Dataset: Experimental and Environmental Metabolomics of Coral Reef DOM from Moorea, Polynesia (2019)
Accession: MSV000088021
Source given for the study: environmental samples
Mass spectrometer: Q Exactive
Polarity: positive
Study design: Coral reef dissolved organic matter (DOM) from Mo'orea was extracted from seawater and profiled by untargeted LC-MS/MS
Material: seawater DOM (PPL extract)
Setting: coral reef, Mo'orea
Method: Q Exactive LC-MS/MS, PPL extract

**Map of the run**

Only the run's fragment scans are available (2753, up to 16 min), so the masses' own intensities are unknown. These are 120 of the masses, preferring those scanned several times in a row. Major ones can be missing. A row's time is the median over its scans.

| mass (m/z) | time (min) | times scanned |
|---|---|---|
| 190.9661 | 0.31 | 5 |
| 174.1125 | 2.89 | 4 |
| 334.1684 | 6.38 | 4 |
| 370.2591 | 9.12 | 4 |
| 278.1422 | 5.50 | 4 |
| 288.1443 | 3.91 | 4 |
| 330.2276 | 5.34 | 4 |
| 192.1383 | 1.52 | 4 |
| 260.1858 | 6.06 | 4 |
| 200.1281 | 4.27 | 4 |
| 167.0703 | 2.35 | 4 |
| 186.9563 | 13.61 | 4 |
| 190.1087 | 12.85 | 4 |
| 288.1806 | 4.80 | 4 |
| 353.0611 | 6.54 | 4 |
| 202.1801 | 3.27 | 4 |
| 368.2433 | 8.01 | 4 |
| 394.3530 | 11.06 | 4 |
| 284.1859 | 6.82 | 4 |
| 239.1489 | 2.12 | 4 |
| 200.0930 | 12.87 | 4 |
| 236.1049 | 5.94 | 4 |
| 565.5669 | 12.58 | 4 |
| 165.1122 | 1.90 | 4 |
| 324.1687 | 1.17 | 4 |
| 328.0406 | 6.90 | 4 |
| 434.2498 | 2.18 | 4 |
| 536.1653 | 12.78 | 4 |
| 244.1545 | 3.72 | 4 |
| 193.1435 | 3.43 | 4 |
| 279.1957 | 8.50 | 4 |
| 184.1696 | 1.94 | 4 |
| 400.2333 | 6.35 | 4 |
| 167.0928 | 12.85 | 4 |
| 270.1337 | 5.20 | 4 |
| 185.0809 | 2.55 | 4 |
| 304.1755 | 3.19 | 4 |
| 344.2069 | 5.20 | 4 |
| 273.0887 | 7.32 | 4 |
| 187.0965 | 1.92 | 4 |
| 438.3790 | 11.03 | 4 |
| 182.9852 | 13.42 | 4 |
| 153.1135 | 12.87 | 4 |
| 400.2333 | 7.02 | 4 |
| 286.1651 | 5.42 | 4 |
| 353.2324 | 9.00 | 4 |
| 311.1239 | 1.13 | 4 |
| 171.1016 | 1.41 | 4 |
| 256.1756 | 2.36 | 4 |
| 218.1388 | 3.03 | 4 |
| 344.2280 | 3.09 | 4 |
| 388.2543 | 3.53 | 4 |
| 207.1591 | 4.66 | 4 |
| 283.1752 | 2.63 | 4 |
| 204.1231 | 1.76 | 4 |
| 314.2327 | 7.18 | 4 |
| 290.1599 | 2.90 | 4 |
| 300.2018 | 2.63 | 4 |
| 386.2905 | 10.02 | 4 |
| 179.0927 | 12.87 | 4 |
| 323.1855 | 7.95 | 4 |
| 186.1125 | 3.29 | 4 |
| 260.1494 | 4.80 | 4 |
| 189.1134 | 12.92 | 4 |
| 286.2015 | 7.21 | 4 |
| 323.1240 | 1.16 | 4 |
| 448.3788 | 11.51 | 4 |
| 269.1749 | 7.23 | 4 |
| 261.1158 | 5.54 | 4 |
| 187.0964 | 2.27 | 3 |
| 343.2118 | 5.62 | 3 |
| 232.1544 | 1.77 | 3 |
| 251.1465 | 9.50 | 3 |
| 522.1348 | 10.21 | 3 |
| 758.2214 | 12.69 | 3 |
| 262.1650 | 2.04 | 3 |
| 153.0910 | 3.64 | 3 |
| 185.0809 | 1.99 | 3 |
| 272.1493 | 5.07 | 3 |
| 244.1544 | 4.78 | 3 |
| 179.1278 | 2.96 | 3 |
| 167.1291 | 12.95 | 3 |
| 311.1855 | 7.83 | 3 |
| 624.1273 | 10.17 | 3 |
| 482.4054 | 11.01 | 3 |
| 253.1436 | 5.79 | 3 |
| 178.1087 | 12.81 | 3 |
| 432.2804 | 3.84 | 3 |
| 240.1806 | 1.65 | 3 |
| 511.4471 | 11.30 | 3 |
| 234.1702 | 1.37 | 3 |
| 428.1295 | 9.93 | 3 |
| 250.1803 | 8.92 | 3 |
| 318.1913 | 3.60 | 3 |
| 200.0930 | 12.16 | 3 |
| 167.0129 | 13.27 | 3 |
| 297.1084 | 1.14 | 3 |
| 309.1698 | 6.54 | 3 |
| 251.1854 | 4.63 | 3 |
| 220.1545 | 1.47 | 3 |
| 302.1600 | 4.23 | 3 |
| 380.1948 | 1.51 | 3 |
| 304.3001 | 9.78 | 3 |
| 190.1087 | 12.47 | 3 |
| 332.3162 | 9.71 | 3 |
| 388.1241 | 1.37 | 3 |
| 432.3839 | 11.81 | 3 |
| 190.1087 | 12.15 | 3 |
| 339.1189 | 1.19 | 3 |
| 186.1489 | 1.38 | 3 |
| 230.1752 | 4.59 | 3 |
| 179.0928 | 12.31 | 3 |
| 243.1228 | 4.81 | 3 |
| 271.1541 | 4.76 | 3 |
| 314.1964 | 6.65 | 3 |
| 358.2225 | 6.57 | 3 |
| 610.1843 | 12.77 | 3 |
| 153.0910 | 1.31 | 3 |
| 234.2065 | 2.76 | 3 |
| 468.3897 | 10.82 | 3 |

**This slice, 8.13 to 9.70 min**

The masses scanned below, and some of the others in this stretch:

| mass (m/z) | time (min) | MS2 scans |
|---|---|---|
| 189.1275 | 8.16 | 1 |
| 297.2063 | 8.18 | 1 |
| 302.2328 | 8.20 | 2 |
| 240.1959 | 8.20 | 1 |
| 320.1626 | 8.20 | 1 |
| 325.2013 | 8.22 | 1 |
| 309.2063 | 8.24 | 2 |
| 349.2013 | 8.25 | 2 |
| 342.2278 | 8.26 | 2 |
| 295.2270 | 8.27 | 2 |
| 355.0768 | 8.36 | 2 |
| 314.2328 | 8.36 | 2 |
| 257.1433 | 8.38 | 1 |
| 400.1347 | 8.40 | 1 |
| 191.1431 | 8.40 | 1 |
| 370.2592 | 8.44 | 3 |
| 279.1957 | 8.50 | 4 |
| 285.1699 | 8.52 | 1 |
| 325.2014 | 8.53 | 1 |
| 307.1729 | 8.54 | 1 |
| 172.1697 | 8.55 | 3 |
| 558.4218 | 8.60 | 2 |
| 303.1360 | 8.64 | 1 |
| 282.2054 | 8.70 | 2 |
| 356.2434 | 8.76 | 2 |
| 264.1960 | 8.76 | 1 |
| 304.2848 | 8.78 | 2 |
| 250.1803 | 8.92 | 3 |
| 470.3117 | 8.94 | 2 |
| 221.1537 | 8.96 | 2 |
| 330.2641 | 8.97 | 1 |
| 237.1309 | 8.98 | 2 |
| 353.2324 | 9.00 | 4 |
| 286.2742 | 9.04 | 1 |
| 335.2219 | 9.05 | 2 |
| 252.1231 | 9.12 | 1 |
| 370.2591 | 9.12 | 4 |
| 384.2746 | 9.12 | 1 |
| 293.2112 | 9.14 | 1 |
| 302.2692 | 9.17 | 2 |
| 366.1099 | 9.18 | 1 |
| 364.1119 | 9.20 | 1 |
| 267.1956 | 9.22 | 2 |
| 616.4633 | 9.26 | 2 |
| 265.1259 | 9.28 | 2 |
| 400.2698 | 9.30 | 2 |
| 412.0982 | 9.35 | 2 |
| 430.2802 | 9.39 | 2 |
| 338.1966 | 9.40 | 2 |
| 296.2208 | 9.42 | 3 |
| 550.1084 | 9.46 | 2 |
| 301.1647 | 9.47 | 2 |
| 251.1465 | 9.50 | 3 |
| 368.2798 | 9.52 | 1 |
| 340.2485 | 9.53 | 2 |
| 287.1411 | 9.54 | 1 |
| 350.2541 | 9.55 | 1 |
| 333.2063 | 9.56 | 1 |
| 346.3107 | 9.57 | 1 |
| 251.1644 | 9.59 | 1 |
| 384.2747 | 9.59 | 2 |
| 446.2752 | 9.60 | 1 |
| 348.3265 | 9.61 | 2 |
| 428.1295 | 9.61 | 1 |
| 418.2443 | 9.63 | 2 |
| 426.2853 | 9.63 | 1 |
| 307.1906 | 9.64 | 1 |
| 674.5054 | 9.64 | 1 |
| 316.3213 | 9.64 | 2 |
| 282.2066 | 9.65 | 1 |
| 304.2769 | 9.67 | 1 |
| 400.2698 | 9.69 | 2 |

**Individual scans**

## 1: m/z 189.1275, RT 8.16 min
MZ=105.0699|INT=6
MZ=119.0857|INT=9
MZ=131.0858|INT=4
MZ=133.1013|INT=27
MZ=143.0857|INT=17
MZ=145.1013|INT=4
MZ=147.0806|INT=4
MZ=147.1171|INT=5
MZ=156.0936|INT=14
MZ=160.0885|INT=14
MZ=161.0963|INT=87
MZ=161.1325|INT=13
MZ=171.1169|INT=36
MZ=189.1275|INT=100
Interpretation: Composition C13H17O+; not identified further. Confidence 1.00.
Fragment ions: 189.1275 C13H17O+ (precursor) | 171.1169 C13H15+ | 161.1325 C12H17+ | 161.0963 C11H13O+ | 160.0885 C11H12O+• | 156.0936 C12H12+• | 147.1171 C11H15+ | 147.0806 C10H11O+ | 145.1013 C11H13+ | 143.0857 C11H11+ | 131.0858 C10H11+ | 119.0857 C9H11+ | 105.0699 C8H9+

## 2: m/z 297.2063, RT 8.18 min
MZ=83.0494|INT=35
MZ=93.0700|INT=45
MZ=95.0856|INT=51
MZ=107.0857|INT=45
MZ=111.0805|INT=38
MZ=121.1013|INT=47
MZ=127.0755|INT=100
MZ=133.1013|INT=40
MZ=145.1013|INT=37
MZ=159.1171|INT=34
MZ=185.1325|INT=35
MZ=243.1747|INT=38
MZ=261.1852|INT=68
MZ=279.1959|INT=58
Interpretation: Composition C17H29O4+; not identified further. Confidence 0.90.
Fragment ions: 279.1959 C17H27O3+ | 261.1852 C17H25O2+ | 243.1747 C17H23O+ | 185.1325 C14H17+ | 159.1171 C12H15+ | 145.1013 C11H13+ | 127.0755 C7H11O2+ | 111.0805 C7H11O+ | 107.0857 C8H11+ | 95.0856 C7H11+ | 93.0700 C7H9+ | 83.0494 C5H7O+

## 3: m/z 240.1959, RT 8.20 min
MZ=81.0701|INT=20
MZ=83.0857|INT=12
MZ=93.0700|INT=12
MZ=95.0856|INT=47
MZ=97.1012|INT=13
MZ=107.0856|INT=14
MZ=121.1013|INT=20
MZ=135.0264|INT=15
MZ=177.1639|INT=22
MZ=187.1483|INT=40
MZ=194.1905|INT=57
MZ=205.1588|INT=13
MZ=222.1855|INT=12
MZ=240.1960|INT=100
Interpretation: Composition C14H26NO2+; not identified further. Confidence 1.00.
Possible structures (probability): 0.11 14-amino-14-oxotetradecanoic acid, NC(=O)CCCCCCCCCCCCC(=O)O as [M+H-H2O]+ (in silico) | 0.09 azacyclopentadecane-2,15-dione, O=C1CCCCCCCCCCCCC(=O)N1 as [M+H]+ | 0.05 13-cyanotridecanoic acid, N#CCCCCCCCCCCCCC(=O)O as [M+H]+ | 0.75 something else
Fragment ions: 240.1960 C14H26NO2+ (precursor) | 222.1855 C14H24NO+ | 205.1588 C14H21O+ | 194.1905 C13H24N+ | 187.1483 C14H19+ | 177.1639 C13H21+ | 107.0856 C8H11+ | 97.1012 C7H13+ | 95.0856 C7H11+ | 93.0700 C7H9+ | 83.0857 C6H11+ | 81.0701 C6H9+

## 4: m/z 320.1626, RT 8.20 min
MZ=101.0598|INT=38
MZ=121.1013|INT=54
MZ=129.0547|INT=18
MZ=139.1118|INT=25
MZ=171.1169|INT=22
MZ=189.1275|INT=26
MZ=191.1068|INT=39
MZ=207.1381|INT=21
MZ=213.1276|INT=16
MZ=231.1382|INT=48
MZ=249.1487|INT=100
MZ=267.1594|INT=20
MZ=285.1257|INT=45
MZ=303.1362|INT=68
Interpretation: Composition C15H27ClNO4+; not identified further. Confidence 0.91.
Fragment ions: 303.1362 C15H24ClO4+ | 285.1257 C15H22ClO3+ | 207.1381 C13H19O2+ | 191.1068 C12H15O2+ | 189.1275 C13H17O+ | 171.1169 C13H15+ | 139.1118 C9H15O+ | 129.0547 C6H9O3+ | 101.0598 C5H9O2+

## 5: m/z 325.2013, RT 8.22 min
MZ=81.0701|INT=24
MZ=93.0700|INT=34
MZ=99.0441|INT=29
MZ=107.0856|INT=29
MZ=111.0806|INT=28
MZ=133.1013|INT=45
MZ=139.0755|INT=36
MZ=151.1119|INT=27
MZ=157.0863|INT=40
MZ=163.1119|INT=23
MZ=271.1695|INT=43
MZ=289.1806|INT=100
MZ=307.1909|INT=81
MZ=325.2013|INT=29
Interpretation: Composition C18H29O5+; not identified further. Confidence 0.95.
Fragment ions: 325.2013 C18H29O5+ (precursor) | 307.1909 C18H27O4+ | 289.1806 C18H25O3+ | 271.1695 C18H23O2+ | 163.1119 C11H15O+ | 157.0863 C8H13O3+ | 151.1119 C10H15O+ | 139.0755 C8H11O2+ | 111.0806 C7H11O+ | 107.0856 C8H11+ | 99.0441 C5H7O2+ | 93.0700 C7H9+ | 81.0701 C6H9+

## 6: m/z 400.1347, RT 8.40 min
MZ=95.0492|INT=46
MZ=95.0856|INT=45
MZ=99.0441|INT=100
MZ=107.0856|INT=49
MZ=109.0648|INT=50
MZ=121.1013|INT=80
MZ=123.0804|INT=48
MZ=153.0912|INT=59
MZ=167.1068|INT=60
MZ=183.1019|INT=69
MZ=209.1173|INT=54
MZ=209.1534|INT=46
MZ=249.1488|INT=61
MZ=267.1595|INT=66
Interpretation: By mass alone: 167.1068 C10H15O2+, 153.0912 C9H13O2+, 109.0648 C7H9O+, 107.0856 C8H11+, 99.0441 C5H7O2+, 95.0856 C7H11+, 95.0492 C6H7O+. Candidate ion formulas, none certain: C16H22N3O9+ 0.19.

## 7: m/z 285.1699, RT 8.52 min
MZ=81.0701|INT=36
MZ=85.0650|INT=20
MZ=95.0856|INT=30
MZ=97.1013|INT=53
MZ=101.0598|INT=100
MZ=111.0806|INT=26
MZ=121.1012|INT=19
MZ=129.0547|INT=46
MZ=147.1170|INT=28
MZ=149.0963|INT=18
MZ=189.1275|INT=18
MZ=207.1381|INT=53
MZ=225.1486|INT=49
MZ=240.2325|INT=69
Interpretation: Likely formula C15H24O5 ([M+H]+, ion C15H25O5+). Confidence 0.90.
Fragment ions: 225.1486 C13H21O3+ | 207.1381 C13H19O2+ | 189.1275 C13H17O+ | 147.1170 C11H15+ | 129.0547 C6H9O3+ | 111.0806 C7H11O+ | 101.0598 C5H9O2+ | 97.1013 C7H13+ | 95.0856 C7H11+ | 85.0650 C5H9O+ | 81.0701 C6H9+

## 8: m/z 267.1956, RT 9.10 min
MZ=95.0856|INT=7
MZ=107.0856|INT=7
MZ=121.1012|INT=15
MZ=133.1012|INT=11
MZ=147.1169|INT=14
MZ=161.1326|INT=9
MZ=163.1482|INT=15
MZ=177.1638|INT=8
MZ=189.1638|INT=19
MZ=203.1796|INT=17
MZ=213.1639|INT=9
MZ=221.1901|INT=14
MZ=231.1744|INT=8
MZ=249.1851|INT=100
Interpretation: Likely formula C16H26O3 ([M+H]+, ion C16H27O3+). Confidence 0.96.
Fragment ions: 249.1851 C16H25O2+ | 231.1744 C16H23O+ | 221.1901 C15H25O+ | 213.1639 C16H21+ | 203.1796 C15H23+ | 189.1638 C14H21+ | 177.1638 C13H21+ | 163.1482 C12H19+ | 161.1326 C12H17+ | 147.1169 C11H15+ | 107.0856 C8H11+ | 95.0856 C7H11+

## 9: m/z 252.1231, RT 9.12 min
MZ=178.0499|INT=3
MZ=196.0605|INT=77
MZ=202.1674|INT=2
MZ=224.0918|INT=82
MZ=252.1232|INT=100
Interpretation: Composition C13H18NO4+; not identified further. Confidence 1.00.
Fragment ions: 252.1232 C13H18NO4+ (precursor) | 224.0918 C11H14NO4+ | 196.0605 C9H10NO4+

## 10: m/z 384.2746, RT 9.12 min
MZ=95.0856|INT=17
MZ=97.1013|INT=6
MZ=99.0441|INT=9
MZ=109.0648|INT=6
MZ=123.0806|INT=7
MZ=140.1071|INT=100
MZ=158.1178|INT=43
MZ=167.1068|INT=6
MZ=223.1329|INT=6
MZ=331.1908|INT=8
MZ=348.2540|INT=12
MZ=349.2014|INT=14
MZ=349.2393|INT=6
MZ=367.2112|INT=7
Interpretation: Likely formula C21H37NO5 ([M+H]+, ion C21H38NO5+). Confidence 0.86.
Fragment ions: 348.2540 C21H34NO3+ | 223.1329 C13H19O3+ | 167.1068 C10H15O2+ | 158.1178 C8H16NO2+ | 140.1071 C8H14NO+ | 109.0648 C7H9O+ | 99.0441 C5H7O2+ | 97.1013 C7H13+ | 95.0856 C7H11+

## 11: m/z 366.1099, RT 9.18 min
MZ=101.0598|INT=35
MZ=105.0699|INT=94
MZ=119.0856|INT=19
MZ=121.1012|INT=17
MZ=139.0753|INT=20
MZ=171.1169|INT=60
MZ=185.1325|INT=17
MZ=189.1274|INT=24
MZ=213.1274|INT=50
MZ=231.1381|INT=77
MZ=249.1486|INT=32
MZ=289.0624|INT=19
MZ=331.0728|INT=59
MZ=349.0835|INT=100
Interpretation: Losses from the precursor: NH3 to 349.0835, H2O + NH3 to 331.0728. By mass alone: 171.1169 C13H15+, 139.0753 C8H11O2+, 119.0856 C9H11+, 105.0699 C8H9+, 101.0598 C5H9O2+. Candidate ion formulas, none certain: C17H21NO6P+ 0.15.

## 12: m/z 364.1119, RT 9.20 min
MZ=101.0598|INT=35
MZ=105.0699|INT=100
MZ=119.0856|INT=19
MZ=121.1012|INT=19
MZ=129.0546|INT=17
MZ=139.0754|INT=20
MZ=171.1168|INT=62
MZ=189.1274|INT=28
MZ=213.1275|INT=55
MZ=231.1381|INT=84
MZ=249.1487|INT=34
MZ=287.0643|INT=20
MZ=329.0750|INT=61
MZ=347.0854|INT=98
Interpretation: Likely formula C15H23BrO4 ([M+NH4]+, ion C15H27BrNO4+). Confidence 0.82.
Fragment ions: 347.0854 C15H24BrO4+ | 329.0750 C15H22BrO3+ | 287.0643 C13H20BrO2+ | 189.1274 C13H17O+ | 171.1168 C13H15+ | 139.0754 C8H11O2+ | 129.0546 C6H9O3+ | 119.0856 C9H11+ | 105.0699 C8H9+ | 101.0598 C5H9O2+

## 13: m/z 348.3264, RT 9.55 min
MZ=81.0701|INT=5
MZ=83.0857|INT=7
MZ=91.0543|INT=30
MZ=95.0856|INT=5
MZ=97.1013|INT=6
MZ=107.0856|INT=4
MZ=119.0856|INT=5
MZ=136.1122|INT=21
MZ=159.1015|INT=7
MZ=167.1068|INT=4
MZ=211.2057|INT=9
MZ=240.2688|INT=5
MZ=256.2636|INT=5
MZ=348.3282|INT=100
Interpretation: Composition C23H42NO+; not identified further. A better scan would help confirm this. Confidence 0.94.
Fragment ions: 348.3282 C23H42NO+ (precursor) | 256.2636 C16H34NO+ | 240.2688 C16H34N+ | 211.2057 C14H27O+ | 136.1122 C9H14N+ | 119.0856 C9H11+ | 107.0856 C8H11+ | 97.1013 C7H13+ | 95.0856 C7H11+ | 91.0543 C7H7+ | 83.0857 C6H11+ | 81.0701 C6H9+

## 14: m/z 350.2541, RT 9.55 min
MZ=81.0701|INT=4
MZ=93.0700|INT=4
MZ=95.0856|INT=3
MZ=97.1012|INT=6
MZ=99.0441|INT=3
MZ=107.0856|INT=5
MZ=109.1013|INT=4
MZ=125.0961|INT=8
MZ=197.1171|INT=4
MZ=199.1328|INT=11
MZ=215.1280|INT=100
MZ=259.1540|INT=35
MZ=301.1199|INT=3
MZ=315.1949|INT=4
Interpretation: Composition C17H36NO6+; not identified further. Some main peaks are unassigned, so the spectrum may be mixed.

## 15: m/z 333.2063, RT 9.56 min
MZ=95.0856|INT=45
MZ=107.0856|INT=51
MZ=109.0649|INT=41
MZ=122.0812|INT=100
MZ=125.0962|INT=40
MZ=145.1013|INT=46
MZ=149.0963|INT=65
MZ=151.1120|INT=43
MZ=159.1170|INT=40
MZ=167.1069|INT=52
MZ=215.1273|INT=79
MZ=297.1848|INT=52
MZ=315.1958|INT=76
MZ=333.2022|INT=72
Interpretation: Composition C20H29O4+; not identified further. Confidence 1.00.
Fragment ions: 315.1958 C20H27O3+ | 297.1848 C20H25O2+ | 215.1273 C11H19O4+ | 167.1069 C10H15O2+ | 159.1170 C12H15+ | 151.1120 C10H15O+ | 145.1013 C11H13+ | 125.0962 C8H13O+ | 109.0649 C7H9O+ | 107.0856 C8H11+ | 95.0856 C7H11+

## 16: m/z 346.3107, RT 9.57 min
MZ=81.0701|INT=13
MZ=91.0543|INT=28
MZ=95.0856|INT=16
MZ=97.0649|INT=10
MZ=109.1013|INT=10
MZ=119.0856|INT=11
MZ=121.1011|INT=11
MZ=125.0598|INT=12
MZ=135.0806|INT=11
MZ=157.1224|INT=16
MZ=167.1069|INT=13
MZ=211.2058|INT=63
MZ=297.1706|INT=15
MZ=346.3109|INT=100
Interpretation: Composition C23H40NO+; not identified further. A better scan would help confirm this. Confidence 0.93.
Fragment ions: 346.3109 C23H40NO+ (precursor) | 211.2058 C14H27O+ | 119.0856 C9H11+ | 109.1013 C8H13+ | 97.0649 C6H9O+ | 95.0856 C7H11+ | 91.0543 C7H7+ | 81.0701 C6H9+

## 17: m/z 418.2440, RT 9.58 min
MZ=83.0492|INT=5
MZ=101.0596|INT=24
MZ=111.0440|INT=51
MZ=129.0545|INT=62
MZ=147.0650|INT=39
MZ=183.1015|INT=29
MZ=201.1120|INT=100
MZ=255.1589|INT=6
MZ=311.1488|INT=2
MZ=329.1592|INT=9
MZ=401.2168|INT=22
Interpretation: Composition C20H36NO8+; not identified further. Confidence 1.00.
Fragment ions: 401.2168 C20H33O8+ | 329.1592 C16H25O7+ | 255.1589 C14H23O4+ | 201.1120 C10H17O4+ | 183.1015 C10H15O3+ | 147.0650 C6H11O4+ | 129.0545 C6H9O3+ | 111.0440 C6H7O2+ | 101.0596 C5H9O2+ | 83.0492 C5H7O+

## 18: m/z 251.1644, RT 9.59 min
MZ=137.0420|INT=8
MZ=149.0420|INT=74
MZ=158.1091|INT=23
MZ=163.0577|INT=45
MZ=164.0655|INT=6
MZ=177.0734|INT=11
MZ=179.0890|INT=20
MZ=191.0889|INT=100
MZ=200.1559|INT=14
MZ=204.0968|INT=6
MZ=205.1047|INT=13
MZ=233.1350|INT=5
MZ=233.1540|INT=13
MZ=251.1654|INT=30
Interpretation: Ion formula probably C15H23O3+. A better scan would help confirm this. Some main peaks are unassigned, so the spectrum may be mixed.

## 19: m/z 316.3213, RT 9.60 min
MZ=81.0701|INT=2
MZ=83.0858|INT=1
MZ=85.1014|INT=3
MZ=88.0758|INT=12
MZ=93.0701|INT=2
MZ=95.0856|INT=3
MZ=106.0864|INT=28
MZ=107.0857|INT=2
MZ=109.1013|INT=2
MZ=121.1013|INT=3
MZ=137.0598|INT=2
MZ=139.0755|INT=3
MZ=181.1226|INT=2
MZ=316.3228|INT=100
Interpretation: Ion formula probably C19H42NO2+. A better scan would help confirm this. Confidence 0.83.
Possible structures for C19H38O2 [M+NH4]+ (probability): 0.19 FA 19:0, CCCCCCCCCCCCCCCCCCC(=O)O | 0.17 Methyl stearate, CCCCCCCCCCCCCCCCCC(=O)OC | 0.64 something else
Fragment ions: 316.3228 C19H42NO2+ (precursor) | 109.1013 C8H13+ | 107.0857 C8H11+ | 106.0864 C4H12NO2+ | 95.0856 C7H11+ | 93.0701 C7H9+ | 88.0758 C4H10NO+ | 85.1014 C6H13+ | 83.0858 C6H11+ | 81.0701 C6H9+

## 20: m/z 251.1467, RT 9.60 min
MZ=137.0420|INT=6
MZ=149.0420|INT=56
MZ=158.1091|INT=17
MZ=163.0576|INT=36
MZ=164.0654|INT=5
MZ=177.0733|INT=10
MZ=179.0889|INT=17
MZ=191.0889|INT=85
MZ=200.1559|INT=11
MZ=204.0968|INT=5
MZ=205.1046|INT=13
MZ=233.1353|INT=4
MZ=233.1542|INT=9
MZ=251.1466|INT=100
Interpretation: Composition C15H23OS+; not identified further. Confidence 0.91.
Fragment ions: 251.1466 C15H23OS+ (precursor) | 233.1353 C15H21S+ | 205.1046 C13H17S+ | 200.1559 C15H20+• | 191.0889 C12H15S+ | 179.0889 C11H15S+ | 177.0733 C11H13S+ | 163.0576 C10H11S+ | 158.1091 C12H14+• | 149.0420 C9H9S+ | 137.0420 C8H9S+

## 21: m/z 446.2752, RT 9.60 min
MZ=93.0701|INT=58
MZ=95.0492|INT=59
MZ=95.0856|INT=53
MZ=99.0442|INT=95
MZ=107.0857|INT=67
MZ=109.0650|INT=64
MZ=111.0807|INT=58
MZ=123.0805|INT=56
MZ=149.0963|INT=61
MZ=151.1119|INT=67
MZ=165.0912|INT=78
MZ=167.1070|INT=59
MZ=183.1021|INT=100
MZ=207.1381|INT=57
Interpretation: Likely formula C22H36O8 ([M+NH4]+, ion C22H40NO8+). Confidence 0.91.
Fragment ions: 207.1381 C13H19O2+ | 183.1021 C10H15O3+ | 167.1070 C10H15O2+ | 165.0912 C10H13O2+ | 151.1119 C10H15O+ | 111.0807 C7H11O+ | 109.0650 C7H9O+ | 107.0857 C8H11+ | 99.0442 C5H7O2+ | 95.0856 C7H11+ | 95.0492 C6H7O+ | 93.0701 C7H9+

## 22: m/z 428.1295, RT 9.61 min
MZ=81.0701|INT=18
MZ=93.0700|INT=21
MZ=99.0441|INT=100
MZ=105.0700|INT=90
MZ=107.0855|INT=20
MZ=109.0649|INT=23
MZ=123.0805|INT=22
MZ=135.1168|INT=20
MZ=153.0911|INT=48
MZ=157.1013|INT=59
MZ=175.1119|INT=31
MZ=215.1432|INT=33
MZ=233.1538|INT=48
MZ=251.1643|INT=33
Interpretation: By mass alone: 157.1013 C12H13+, 153.0911 C9H13O2+, 135.1168 C10H15+, 109.0649 C7H9O+, 107.0855 C8H11+, 105.0700 C8H9+, 99.0441 C5H7O2+, 93.0700 C7H9+, 81.0701 C6H9+. Candidate ion formulas, none certain: C17H22N3O10+ 0.13.

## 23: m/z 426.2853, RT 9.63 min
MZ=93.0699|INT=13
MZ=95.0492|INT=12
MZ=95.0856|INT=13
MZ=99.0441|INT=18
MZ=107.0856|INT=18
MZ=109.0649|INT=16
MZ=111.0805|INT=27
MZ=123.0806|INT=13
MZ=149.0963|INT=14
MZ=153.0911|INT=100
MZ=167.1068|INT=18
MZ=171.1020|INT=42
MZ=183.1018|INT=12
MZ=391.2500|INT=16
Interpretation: Likely formula C23H36O6 ([M+NH4]+, ion C23H40NO6+). Confidence 0.98.
Fragment ions: 183.1018 C10H15O3+ | 171.1020 C9H15O3+ | 167.1068 C10H15O2+ | 153.0911 C9H13O2+ | 111.0805 C7H11O+ | 109.0649 C7H9O+ | 107.0856 C8H11+ | 99.0441 C5H7O2+ | 95.0856 C7H11+ | 95.0492 C6H7O+ | 93.0699 C7H9+

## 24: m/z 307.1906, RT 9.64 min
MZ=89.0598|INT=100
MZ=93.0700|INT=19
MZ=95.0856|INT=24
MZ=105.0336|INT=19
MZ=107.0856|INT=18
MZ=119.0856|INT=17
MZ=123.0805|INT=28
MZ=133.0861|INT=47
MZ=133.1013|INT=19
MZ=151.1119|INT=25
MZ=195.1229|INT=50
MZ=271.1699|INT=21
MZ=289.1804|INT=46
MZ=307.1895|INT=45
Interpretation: Composition C18H27O4+; not identified further. Confidence 1.00.
Fragment ions: 307.1895 C18H27O4+ (precursor) | 289.1804 C18H25O3+ | 271.1699 C18H23O2+ | 151.1119 C10H15O+ | 119.0856 C9H11+ | 107.0856 C8H11+ | 105.0336 C7H5O+ | 95.0856 C7H11+ | 93.0700 C7H9+

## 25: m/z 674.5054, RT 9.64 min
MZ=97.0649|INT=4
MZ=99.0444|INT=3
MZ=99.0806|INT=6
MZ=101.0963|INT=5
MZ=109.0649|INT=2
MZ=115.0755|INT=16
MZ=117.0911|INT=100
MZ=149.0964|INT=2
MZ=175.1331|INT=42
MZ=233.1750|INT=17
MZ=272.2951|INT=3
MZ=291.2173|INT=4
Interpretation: Likely PPG (11), CC(O)COC(C)COC(C)COC(C)COC(C)COC(C)COC(C)COC(C)COC(C)COC(C)COC(C)CO (C33H68O12, [M+NH4]+). Confidence 0.71.
Possible structures for C33H68O12 [M+NH4]+ (probability): 0.71 PPG (11), CC(O)COC(C)COC(C)COC(C)COC(C)COC(C)COC(C)COC(C)COC(C)COC(C)COC(C)CO | 0.29 something else
Fragment ions: 233.1750 C12H25O4+ | 175.1331 C9H19O3+ | 117.0911 C6H13O2+ | 115.0755 C6H11O2+ | 101.0963 C6H13O+ | 99.0806 C6H11O+

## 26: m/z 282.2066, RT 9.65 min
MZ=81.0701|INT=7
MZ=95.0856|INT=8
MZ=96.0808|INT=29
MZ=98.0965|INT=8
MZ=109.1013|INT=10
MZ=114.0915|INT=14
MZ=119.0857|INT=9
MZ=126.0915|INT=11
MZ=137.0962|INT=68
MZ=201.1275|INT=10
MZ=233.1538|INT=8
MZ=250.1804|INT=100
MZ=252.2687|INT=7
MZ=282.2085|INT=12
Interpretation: Composition C16H28NO3+; not identified further. Confidence 0.99.
Fragment ions: 282.2085 C16H28NO3+ (precursor) | 250.1804 C15H24NO2+ | 233.1538 C15H21O2+ | 201.1275 C14H17O+ | 137.0962 C9H13O+ | 126.0915 C7H12NO+ | 119.0857 C9H11+ | 114.0915 C6H12NO+ | 109.1013 C8H13+ | 98.0965 C6H12N+ | 96.0808 C6H10N+ | 95.0856 C7H11+ | 81.0701 C6H9+

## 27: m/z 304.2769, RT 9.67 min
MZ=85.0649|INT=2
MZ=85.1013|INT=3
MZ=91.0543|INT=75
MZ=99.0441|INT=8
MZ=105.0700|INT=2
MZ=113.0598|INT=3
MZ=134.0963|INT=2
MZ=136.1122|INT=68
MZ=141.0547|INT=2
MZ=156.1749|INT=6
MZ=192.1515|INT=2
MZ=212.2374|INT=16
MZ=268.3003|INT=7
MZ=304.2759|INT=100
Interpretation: Ion formula probably C18H39ClN+.

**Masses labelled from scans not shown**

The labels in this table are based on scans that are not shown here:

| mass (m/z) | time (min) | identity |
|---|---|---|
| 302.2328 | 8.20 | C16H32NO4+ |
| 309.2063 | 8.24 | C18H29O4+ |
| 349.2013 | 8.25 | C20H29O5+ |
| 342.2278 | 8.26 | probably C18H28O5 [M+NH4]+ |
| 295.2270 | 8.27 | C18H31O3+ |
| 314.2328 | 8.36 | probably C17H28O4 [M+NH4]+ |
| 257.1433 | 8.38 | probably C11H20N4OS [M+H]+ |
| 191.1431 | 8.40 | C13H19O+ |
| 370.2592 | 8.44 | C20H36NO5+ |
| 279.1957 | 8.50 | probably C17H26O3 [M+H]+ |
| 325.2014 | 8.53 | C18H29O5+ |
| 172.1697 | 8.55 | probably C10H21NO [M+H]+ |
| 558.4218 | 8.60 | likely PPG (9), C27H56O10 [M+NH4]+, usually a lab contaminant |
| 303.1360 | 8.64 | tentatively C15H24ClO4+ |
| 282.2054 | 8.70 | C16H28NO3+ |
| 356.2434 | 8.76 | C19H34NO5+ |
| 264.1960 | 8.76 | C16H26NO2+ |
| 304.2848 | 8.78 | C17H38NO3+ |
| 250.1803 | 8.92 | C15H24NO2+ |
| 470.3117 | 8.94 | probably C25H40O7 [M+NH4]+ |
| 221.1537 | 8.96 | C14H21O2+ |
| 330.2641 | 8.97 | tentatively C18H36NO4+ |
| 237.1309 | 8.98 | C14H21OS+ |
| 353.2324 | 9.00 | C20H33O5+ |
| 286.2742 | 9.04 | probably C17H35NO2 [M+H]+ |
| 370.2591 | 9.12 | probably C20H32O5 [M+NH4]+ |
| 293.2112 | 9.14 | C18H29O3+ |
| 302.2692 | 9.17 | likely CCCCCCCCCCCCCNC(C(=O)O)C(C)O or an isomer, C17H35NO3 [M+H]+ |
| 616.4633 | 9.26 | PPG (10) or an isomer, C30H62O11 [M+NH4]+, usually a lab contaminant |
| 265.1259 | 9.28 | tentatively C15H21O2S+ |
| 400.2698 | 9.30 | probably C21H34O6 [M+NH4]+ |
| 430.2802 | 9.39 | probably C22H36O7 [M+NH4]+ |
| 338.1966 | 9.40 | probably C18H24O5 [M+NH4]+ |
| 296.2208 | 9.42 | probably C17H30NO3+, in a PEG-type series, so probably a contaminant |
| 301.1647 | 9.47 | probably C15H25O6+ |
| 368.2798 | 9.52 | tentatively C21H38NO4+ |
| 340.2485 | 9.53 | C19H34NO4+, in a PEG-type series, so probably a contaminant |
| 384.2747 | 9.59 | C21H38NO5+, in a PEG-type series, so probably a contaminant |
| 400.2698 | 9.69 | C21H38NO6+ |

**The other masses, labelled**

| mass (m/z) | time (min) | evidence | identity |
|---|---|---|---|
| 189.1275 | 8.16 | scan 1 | C13H17O+ |
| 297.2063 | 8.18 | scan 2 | C17H29O4+ |
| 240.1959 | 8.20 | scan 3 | C14H26NO2+ |
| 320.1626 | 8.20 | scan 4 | C15H27ClNO4+ |
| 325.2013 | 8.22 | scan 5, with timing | probably [M+H]+ of the molecule that gives 342.2278 (C18H28O5) |
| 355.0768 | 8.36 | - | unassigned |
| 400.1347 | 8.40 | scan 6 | unassigned |
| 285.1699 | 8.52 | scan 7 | probably C15H24O5 [M+H]+ |
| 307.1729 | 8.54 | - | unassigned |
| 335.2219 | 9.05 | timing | probably [M+H-H2O]+ of the molecule that gives 370.2591 (C20H32O5) |
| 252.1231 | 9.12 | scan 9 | C13H18NO4+ |
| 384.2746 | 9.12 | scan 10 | probably C21H37NO5 [M+H]+, in a PEG-type series, so probably a contaminant |
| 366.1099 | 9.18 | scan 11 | unassigned |
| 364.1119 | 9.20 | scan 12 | probably C15H23BrO4 [M+NH4]+ |
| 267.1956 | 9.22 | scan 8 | probably C16H26O3 [M+H]+ |
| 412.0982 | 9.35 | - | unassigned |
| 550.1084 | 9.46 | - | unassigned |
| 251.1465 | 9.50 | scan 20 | C15H23OS+ |
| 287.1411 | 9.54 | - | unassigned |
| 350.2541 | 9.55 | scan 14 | probably C17H36NO6+ (the spectrum may be mixed) |
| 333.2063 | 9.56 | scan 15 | C20H29O4+ |
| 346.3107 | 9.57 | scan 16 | probably C23H40NO+ |
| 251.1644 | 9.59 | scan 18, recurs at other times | tentatively C15H23O3+ (the spectrum may be mixed) (perhaps background, or a peak's tail) |
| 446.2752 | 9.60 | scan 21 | probably C22H36O8 [M+NH4]+ |
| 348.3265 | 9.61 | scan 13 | probably C23H42NO+ |
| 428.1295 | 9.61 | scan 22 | unassigned |
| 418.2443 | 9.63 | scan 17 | C20H36NO8+ |
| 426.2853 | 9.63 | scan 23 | probably C23H36O6 [M+NH4]+ |
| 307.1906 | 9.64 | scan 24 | C18H27O4+ |
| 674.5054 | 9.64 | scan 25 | likely PPG (11), C33H68O12 [M+NH4]+, usually a lab contaminant |
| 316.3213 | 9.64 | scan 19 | tentatively C19H42NO2+ |
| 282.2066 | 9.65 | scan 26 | C16H28NO3+ |
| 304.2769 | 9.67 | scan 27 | tentatively C18H39ClN+ |

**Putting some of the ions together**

- At 8.26 min, 2 masses probably come from one molecule, C18H28O5: 342.2278 [M+NH4]+ and 325.2013 [M+H]+.
- At 9.12 min, 2 masses probably come from one molecule, C20H32O5: 370.2591 [M+NH4]+ and 335.2219 [M+H-H2O]+.